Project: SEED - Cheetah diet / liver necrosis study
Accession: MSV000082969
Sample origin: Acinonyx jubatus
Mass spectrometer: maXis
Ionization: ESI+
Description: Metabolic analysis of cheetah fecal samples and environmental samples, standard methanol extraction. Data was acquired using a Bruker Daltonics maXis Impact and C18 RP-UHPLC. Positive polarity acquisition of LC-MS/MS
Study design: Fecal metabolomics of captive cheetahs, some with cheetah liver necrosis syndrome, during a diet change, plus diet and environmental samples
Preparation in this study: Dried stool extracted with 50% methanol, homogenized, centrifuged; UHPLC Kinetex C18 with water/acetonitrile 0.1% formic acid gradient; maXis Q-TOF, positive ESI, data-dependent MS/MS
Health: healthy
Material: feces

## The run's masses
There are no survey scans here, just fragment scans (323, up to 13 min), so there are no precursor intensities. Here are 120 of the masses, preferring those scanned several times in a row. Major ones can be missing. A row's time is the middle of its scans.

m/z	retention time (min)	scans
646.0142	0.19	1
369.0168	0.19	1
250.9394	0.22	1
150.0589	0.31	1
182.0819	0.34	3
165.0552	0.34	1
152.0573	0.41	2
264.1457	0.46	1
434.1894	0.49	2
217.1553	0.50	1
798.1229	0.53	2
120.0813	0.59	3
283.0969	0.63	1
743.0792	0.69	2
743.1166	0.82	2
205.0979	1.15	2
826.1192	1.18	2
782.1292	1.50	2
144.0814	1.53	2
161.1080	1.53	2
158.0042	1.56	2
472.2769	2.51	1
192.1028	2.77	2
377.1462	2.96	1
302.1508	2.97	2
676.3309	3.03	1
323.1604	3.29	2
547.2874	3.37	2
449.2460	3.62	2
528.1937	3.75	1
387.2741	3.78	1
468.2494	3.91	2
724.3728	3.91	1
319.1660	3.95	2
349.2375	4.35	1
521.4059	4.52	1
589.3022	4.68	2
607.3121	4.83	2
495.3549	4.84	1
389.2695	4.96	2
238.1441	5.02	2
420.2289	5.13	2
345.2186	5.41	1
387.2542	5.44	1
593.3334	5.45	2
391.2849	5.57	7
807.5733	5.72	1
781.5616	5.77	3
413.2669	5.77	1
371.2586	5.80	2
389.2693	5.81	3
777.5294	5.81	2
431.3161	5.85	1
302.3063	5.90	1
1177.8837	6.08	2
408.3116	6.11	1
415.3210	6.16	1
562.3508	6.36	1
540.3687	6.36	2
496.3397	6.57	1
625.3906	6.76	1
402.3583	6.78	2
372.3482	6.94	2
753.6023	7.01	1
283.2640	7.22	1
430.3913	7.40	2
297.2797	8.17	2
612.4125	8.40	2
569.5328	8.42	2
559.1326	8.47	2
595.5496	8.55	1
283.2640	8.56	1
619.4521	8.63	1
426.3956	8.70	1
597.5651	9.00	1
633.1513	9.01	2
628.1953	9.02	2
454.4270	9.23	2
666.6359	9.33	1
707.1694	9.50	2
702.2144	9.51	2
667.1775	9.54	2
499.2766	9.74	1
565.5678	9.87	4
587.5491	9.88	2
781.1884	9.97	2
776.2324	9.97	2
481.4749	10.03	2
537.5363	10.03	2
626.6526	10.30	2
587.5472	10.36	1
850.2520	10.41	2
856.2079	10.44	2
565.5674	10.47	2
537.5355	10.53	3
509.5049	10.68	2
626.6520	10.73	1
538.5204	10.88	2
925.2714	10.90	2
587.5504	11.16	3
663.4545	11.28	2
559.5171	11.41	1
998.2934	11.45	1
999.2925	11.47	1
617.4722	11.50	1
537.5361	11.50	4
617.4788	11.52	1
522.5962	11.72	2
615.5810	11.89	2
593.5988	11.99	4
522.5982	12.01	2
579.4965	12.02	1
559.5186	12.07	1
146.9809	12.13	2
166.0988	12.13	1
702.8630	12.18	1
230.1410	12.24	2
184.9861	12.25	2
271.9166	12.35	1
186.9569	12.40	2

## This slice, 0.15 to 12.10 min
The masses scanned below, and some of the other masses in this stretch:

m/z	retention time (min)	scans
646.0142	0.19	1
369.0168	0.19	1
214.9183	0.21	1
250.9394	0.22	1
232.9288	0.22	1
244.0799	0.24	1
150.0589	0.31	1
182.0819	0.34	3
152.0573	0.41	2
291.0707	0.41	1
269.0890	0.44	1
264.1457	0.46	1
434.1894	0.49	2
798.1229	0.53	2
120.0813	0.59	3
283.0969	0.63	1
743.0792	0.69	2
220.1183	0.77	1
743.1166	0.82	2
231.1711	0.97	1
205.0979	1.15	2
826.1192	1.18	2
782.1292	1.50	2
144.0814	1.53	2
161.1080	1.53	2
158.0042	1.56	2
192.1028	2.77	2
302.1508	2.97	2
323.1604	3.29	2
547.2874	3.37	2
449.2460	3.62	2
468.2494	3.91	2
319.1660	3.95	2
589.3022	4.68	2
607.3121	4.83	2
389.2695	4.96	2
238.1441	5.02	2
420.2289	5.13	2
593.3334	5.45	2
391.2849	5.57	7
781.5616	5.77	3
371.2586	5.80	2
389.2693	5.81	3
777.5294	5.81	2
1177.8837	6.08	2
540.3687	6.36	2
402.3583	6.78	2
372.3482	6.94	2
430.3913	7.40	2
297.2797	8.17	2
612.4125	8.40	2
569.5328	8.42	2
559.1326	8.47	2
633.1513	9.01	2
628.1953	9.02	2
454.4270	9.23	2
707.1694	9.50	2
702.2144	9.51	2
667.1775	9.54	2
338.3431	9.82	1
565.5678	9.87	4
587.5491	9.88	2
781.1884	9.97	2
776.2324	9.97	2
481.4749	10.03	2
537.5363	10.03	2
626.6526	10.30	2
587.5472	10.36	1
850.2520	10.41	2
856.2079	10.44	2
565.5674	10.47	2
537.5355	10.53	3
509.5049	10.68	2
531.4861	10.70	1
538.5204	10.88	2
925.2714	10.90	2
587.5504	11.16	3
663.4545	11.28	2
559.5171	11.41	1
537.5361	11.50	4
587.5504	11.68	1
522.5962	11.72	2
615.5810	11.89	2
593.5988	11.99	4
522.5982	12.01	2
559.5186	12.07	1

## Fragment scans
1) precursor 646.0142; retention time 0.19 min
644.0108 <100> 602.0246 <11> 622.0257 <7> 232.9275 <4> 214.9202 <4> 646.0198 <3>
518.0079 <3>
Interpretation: Likely inorganic or metal-containing ion. (p = 0.80)

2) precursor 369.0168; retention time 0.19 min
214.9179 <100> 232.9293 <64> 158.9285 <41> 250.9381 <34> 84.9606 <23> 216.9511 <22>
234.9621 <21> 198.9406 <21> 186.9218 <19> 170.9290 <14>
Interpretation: Likely inorganic or metal-containing ion. (p = 0.80)

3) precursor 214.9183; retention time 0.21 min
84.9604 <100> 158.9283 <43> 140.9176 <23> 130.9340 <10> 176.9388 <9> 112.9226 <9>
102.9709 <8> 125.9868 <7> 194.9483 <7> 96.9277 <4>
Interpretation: Likely inorganic or metal-containing ion. (p = 0.80)

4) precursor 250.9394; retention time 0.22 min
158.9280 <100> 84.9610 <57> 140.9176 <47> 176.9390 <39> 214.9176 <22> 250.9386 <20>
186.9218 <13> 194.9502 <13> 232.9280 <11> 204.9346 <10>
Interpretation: Likely inorganic or metal-containing ion. (p = 0.80)

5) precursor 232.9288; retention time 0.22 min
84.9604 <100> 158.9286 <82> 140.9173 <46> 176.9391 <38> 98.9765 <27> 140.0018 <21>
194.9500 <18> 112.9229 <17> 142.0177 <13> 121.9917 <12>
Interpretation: Likely inorganic or metal-containing ion. (p = 0.80)

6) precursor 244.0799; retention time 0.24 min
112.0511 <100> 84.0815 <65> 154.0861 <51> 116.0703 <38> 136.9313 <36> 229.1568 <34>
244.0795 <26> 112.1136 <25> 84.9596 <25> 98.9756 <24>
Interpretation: Small ions: 116.0703 C5H10NO2+, 84.0815 C5H10N+. Commonly read as 84.0815 (lysine or pipecolate immonium), though other structures fit. Tentative formulas, best first: C8H15NNaO6+, score 0.34.

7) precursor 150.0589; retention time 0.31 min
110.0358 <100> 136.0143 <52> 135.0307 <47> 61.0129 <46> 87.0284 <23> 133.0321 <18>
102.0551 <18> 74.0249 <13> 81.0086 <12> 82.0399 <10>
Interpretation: Ion formula C5H12NO2S+; adduct and structure open. Some main peaks are unassigned, so the spectrum may be mixed.

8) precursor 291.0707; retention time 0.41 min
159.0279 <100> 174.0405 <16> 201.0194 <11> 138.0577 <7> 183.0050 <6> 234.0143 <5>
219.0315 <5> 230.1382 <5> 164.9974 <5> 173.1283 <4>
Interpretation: Likely Inosine, O=c1nc[nH]c2c1ncn2C1OC(CO)C(O)C1O (C10H12N4O5, [M+Na]+). (p = 0.75). Likely class: Purine nucleosides. This ion alone may not settle the call.
Peak formulas, by exact mass: 159.0279 C5H4N4NaO+ (C5H8O4 lost); 174.0405 C6H8NO5+ (C4H4N3Na lost); 234.0143 C7H5N3NaO5+ (C3H7N lost)

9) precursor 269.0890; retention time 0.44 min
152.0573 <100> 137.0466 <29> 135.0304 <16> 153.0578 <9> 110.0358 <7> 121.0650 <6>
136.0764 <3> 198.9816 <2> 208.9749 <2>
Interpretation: Appears at about the same time as scan 8, and the two masses fit one molecule, C10H12N4O5, as [M+Na]+ there and [M+H]+ here. That would make the ion C10H13N4O5+.

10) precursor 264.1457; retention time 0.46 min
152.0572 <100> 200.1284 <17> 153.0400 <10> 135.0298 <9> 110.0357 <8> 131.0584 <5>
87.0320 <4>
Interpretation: Likely formula C12H17N5O2 ([M+H]+, ion C12H18N5O2+). (p = 0.85).
Peak formulas, by exact mass: 110.0357 C4H4N3O+ (C8H14N2O lost); 135.0298 C5H3N4O+ (C7H15NO lost); 152.0572 C5H6N5O+ (C7H12O lost)
Ranked candidates for C12H17N5O2 [M+H]+: CCCCCCC(=O)Nc1nc2nc[nH]c2c(=O)[nH]1 (in silico), p=0.19; not listed, p=0.81

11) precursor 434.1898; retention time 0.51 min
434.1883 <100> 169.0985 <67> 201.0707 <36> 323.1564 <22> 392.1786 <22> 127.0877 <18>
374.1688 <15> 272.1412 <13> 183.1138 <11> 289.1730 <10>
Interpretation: Likely formula C17H31N5O4S2 ([M+H]+, ion C17H32N5O4S2+). This scan alone may not settle the call. (p = 0.81).
Peak formulas, by exact mass: 127.0877 C6H11N2O+; 169.0985 C8H13N2O2+; 183.1138 C9H15N2O2+; 374.1688 C15H28N5O2S2+ (C2H4O2 lost); 392.1786 C15H30N5O3S2+ (C2H2O lost); 434.1883 C17H32N5O4S2+ (precursor)

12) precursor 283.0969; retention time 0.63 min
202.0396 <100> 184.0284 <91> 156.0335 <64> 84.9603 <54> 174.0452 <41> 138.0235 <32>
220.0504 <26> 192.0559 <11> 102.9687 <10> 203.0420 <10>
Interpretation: Likely calcium adduct ion: CaC11H19N2O4+. (p = 0.78)

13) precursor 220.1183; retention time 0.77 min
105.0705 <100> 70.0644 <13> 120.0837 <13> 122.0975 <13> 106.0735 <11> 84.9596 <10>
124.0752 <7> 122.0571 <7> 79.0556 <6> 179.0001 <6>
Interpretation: Likely pantothenic acid, CC(C)(CO)C(O)C(=O)NCCC(=O)O (C9H17NO5, [M+H]+). (p = 0.75).
Peak formulas, by exact mass: 70.0644 C4H8N+ (C5H10O5 lost); 79.0556 C6H7+; 105.0705 C8H9+; 122.0975 C8H12N+; 124.0752 C7H10NO+
Ranked candidates for C9H17NO5 [M+H]+: pantothenic acid, CC(C)(CO)C(O)C(=O)NCCC(=O)O, p=0.75; not listed, p=0.25

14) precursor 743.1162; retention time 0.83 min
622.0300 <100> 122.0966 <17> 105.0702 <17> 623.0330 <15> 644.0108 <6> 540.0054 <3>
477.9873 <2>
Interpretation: Small ions: 122.0966 C8H12N+, 105.0702 C8H9+.

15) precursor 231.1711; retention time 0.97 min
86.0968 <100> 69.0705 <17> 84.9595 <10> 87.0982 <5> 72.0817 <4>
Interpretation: Tentatively H-Ile-Val-OH, CCC(C)C(N)C(=O)NC(C(=O)O)C(C)C or a related isomer (C11H22N2O3, [M+H]+). (p = 0.52). Likely class: Carboxylic acids and derivatives.
Peak formulas, by exact mass: 69.0705 C5H9+ (C6H14N2O3 lost); 86.0968 C5H12N+ (C6H11NO3 lost)

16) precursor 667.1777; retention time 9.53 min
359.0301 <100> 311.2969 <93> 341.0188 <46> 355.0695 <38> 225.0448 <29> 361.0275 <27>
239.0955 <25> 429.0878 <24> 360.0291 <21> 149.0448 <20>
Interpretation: Likely siloxane background ion. (p = 0.95)

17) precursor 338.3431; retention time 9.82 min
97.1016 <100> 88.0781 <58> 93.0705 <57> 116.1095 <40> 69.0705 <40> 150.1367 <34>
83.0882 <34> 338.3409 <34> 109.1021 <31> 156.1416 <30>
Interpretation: Best ion formula, uncertain: C22H44NO+. (p = 0.84).
Peak formulas, by exact mass: 69.0705 C5H9+; 93.0705 C7H9+; 97.1016 C7H13+; 109.1021 C8H13+; 338.3409 C22H44NO+ (precursor)
Ranked candidates for C22H43NO [M+H]+: 11,12-dimethylicos-11-enamide, CCCCCCCCC(C)=C(C)CCCCCCCCCC(N)=O, p=0.13; not listed, p=0.87

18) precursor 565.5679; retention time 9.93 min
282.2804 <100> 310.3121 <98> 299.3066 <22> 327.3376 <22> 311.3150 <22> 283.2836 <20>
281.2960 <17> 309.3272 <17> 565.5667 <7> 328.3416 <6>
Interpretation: Likely N-[2-(hexadecanoylamino)ethyl]octadecanamide, CCCCCCCCCCCCCCCCCC(=O)NCCNC(=O)CCCCCCCCCCCCCCC or a close isomer (C36H72N2O2, [M+H]+). (p = 0.73).
Peak formulas, by exact mass: 281.2960 C18H37N2+; 282.2804 C18H36NO+; 299.3066 C18H39N2O+; 309.3272 C20H41N2+; 310.3121 C20H40NO+; 327.3376 C20H43N2O+; 565.5667 C36H73N2O2+ (precursor)

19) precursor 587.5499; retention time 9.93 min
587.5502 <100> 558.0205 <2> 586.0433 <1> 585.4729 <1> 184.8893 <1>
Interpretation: Elutes with scan 18, and together they fit one molecule, C36H72N2O2, as [M+H]+ there and [M+Na]+ here. So this ion is probably C36H72N2NaO2+.

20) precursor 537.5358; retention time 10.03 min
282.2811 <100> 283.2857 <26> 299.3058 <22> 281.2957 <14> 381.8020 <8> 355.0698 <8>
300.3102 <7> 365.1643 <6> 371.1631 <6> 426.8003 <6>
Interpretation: Tentatively N-[2-(hexadecanoylamino)ethyl]hexadecanamide, CCCCCCCCCCCCCCCC(=O)NCCNC(=O)CCCCCCCCCCCCCCC or a related isomer (C34H68N2O2, [M+H]+). (p = 0.64).
Peak formulas, by exact mass: 281.2957 C18H37N2+; 282.2811 C18H36NO+; 299.3058 C18H39N2O+

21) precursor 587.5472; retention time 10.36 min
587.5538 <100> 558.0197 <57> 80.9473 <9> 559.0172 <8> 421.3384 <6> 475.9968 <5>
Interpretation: Likely inorganic or metal-containing ion. This scan alone may not settle the call. (p = 0.72)

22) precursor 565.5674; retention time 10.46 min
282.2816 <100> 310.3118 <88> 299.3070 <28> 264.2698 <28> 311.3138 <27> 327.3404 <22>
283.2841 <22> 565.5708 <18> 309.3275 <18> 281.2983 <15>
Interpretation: Likely N-[2-(hexadecanoylamino)ethyl]octadecanamide, CCCCCCCCCCCCCCCCCC(=O)NCCNC(=O)CCCCCCCCCCCCCCC or a close isomer (C36H72N2O2, [M+H]+). (p = 0.72).
Peak formulas, by exact mass: 264.2698 C18H34N+; 281.2983 C18H37N2+; 282.2816 C18H36NO+; 299.3070 C18H39N2O+; 309.3275 C20H41N2+; 310.3118 C20H40NO+; 327.3404 C20H43N2O+; 565.5708 C36H73N2O2+ (precursor)

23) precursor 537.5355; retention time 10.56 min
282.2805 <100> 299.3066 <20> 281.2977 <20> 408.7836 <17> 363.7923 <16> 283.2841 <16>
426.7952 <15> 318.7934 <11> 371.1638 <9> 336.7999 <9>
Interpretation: Tentatively N-[2-(hexadecanoylamino)ethyl]hexadecanamide, CCCCCCCCCCCCCCCC(=O)NCCNC(=O)CCCCCCCCCCCCCCC or a related isomer (C34H68N2O2, [M+H]+). (p = 0.63).
Peak formulas, by exact mass: 281.2977 C18H37N2+; 282.2805 C18H36NO+; 299.3066 C18H39N2O+

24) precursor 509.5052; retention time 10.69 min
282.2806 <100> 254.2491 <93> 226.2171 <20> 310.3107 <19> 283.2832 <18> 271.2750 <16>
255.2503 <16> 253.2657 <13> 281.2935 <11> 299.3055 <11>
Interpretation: Tentatively N-[2-(tetradecanoylamino)ethyl]hexadecanamide, CCCCCCCCCCCCCCCC(=O)NCCNC(=O)CCCCCCCCCCCCC or a related isomer (C32H64N2O2, [M+H]+). (p = 0.50).
Peak formulas, by exact mass: 226.2171 C14H28NO+; 253.2657 C16H33N2+; 254.2491 C16H32NO+; 271.2750 C16H35N2O+; 282.2806 C18H36NO+; 299.3055 C18H39N2O+; 310.3107 C20H40NO+ (C12H25NO lost)

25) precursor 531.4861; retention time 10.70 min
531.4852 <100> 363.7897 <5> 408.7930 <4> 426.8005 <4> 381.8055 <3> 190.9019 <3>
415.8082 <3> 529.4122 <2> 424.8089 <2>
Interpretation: Comes out with scan 24, and together they fit one molecule, C32H64N2O2, as [M+H]+ there and [M+Na]+ here. That would make the ion C32H64N2NaO2+.

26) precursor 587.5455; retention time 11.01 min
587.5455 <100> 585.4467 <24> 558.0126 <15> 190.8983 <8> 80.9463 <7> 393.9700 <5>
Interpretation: Likely inorganic or metal-containing ion. This scan alone may not settle the call. (p = 0.65)

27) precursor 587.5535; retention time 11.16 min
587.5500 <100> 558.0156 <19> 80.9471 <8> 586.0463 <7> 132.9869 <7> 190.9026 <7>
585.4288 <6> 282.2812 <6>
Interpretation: Likely inorganic or metal-containing ion. This scan alone may not settle the call. (p = 0.66)

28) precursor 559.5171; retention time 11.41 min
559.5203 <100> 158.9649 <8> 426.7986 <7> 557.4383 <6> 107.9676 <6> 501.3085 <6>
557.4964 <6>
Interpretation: Likely inorganic or metal-containing ion. This scan alone may not settle the call. (p = 0.74)

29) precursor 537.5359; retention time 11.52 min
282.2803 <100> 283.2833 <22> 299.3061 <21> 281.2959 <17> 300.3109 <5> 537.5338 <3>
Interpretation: Tentatively N-[2-(hexadecanoylamino)ethyl]hexadecanamide, CCCCCCCCCCCCCCCC(=O)NCCNC(=O)CCCCCCCCCCCCCCC or a related isomer (C34H68N2O2, [M+H]+). (p = 0.68).
Peak formulas, by exact mass: 281.2959 C18H37N2+; 282.2803 C18H36NO+; 299.3061 C18H39N2O+; 537.5338 C34H69N2O2+ (precursor)

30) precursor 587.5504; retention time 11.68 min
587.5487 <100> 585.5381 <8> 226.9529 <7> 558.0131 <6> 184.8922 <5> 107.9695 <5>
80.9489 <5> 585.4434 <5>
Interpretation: Likely inorganic or metal-containing ion. This scan alone may not settle the call. (p = 0.78)

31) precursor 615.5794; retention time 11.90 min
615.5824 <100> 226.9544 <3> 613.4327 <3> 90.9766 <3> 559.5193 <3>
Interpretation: Ion formula C38H76N2NaO2+; adduct and structure open. This ion alone may not settle the call.

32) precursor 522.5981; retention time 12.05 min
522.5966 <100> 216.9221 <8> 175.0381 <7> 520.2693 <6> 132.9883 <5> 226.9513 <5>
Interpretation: Ion formula C36H76N+; adduct and structure open.

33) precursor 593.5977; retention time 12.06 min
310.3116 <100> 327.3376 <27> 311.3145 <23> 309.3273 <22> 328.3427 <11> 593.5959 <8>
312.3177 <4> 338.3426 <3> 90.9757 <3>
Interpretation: Likely CCCCCCCCCCCCCCCCCC(=O)NCCNC(=O)CCCCCCCCCCCCCCCCC or a close isomer (C38H76N2O2, [M+H]+). (p = 0.75). Likely class: Fatty Acyls.
Peak formulas, by exact mass: 309.3273 C20H41N2+; 310.3116 C20H40NO+; 327.3376 C20H43N2O+; 593.5959 C38H77N2O2+ (precursor)

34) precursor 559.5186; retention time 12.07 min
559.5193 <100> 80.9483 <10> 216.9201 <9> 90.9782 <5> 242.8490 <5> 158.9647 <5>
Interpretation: Likely inorganic or metal-containing ion. This scan alone may not settle the call. (p = 0.78)

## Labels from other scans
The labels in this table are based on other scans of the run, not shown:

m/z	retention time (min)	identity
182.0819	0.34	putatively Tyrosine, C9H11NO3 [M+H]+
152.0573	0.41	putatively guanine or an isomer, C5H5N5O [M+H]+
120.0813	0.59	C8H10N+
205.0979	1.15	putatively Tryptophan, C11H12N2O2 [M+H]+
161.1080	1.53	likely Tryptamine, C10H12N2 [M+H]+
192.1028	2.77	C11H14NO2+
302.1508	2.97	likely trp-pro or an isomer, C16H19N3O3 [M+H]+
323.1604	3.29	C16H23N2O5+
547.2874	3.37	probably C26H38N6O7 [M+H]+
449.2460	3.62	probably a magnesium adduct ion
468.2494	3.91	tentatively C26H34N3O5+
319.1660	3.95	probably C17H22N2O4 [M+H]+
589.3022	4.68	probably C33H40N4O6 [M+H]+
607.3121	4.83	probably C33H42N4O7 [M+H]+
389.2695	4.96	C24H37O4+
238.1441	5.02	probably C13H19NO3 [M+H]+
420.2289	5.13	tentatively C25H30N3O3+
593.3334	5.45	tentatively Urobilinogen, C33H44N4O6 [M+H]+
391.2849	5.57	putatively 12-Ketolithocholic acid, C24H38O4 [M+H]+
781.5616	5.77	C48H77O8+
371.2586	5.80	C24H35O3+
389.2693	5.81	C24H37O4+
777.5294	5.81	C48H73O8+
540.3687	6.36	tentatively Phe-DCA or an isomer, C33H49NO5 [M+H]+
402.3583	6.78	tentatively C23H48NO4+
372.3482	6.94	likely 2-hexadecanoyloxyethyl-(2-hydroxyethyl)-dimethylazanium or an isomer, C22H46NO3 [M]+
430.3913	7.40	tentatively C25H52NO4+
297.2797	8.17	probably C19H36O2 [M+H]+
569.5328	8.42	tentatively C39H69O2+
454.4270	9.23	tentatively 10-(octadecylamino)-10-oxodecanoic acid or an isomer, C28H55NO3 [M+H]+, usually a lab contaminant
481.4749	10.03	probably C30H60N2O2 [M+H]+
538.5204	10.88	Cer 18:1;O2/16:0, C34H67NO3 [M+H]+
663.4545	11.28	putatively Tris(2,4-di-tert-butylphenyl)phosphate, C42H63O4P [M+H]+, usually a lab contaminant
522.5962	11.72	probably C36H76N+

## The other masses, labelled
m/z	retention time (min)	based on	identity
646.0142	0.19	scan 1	probably an inorganic or metal-containing ion
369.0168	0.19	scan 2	probably an inorganic or metal-containing ion
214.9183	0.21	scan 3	probably an inorganic or metal-containing ion
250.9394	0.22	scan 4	probably an inorganic or metal-containing ion
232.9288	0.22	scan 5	probably an inorganic or metal-containing ion
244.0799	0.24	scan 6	unassigned
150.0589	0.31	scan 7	probably C5H12NO2S+ (the spectrum may be mixed)
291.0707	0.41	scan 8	likely Inosine, C10H12N4O5 [M+Na]+
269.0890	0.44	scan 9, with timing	probably [M+H]+ of the molecule that gives 291.0707 (likely Inosine)
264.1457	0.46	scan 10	probably C12H17N5O2 [M+H]+
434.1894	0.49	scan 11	probably C17H31N5O4S2 [M+H]+
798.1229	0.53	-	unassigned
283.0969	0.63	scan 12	probably a calcium adduct ion
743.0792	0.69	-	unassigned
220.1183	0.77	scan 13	likely pantothenic acid, C9H17NO5 [M+H]+
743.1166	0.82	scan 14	unassigned
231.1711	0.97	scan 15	tentatively H-Ile-Val-OH or an isomer, C11H22N2O3 [M+H]+
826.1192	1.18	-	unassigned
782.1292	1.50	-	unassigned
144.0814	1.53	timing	probably [M+H-NH3]+ of the molecule that gives 161.1080 (likely Tryptamine)
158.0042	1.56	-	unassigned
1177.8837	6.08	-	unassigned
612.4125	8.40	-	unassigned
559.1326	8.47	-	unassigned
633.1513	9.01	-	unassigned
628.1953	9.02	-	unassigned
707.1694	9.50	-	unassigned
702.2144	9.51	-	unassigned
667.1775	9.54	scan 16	probably a siloxane background ion
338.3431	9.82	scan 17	tentatively C22H44NO+
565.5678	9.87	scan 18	likely N-[2-(hexadecanoylamino)ethyl]octadecanamide or an isomer, C36H72N2O2 [M+H]+, usually a lab contaminant
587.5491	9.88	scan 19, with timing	probably [M+Na]+ of the molecule that gives 565.5678 (likely N-[2-(hexadecanoylamino)ethyl]octadecanamide or an isomer), usually a lab contaminant
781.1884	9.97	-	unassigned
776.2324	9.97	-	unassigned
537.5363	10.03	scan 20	tentatively N-[2-(hexadecanoylamino)ethyl]hexadecanamide or an isomer, C34H68N2O2 [M+H]+, usually a lab contaminant
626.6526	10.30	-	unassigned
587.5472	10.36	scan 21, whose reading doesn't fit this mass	unassigned
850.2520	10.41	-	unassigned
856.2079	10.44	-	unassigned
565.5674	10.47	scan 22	likely N-[2-(hexadecanoylamino)ethyl]octadecanamide or an isomer, C36H72N2O2 [M+H]+, usually a lab contaminant
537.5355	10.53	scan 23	tentatively N-[2-(hexadecanoylamino)ethyl]hexadecanamide or an isomer, C34H68N2O2 [M+H]+, usually a lab contaminant
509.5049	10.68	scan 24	tentatively N-[2-(tetradecanoylamino)ethyl]hexadecanamide or an isomer, C32H64N2O2 [M+H]+, usually a lab contaminant
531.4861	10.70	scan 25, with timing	probably [M+Na]+ of the molecule that gives 509.5049 (C32H64N2O2), usually a lab contaminant
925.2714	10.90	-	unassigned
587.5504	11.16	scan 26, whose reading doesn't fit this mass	unassigned
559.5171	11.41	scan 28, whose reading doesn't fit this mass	unassigned
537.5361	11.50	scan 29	tentatively N-[2-(hexadecanoylamino)ethyl]hexadecanamide or an isomer, C34H68N2O2 [M+H]+, usually a lab contaminant
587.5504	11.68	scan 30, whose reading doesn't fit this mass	unassigned
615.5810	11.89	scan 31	probably C38H76N2NaO2+
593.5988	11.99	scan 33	likely CCCCCCCCCCCCCCCCCC(=O)NCCNC(=O)CCCCCCCCCCCCCCCCC or an isomer, C38H76N2O2 [M+H]+, usually a lab contaminant
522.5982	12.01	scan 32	probably C36H76N+
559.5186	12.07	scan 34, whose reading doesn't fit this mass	unassigned

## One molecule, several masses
- At 0.41 min, 2 masses probably come from one molecule, likely Inosine (C10H12N4O5): 291.0707 [M+Na]+ and 269.0890 [M+H]+.
- At 1.53 min, 2 masses probably come from one molecule, likely Tryptamine (C10H12N2): 161.1080 [M+H]+ and 144.0814 [M+H-NH3]+.
- At 9.87 min, 2 masses probably come from one molecule, likely N-[2-(hexadecanoylamino)ethyl]octadecanamide or an isomer (C36H72N2O2), usually a lab contaminant: 565.5678 [M+H]+ and 587.5491 [M+Na]+.
- At 10.68 min, 2 masses probably come from one molecule, tentatively N-[2-(tetradecanoylamino)ethyl]hexadecanamide or an isomer (C32H64N2O2), usually a lab contaminant: 509.5049 [M+H]+ and 531.4861 [M+Na]+.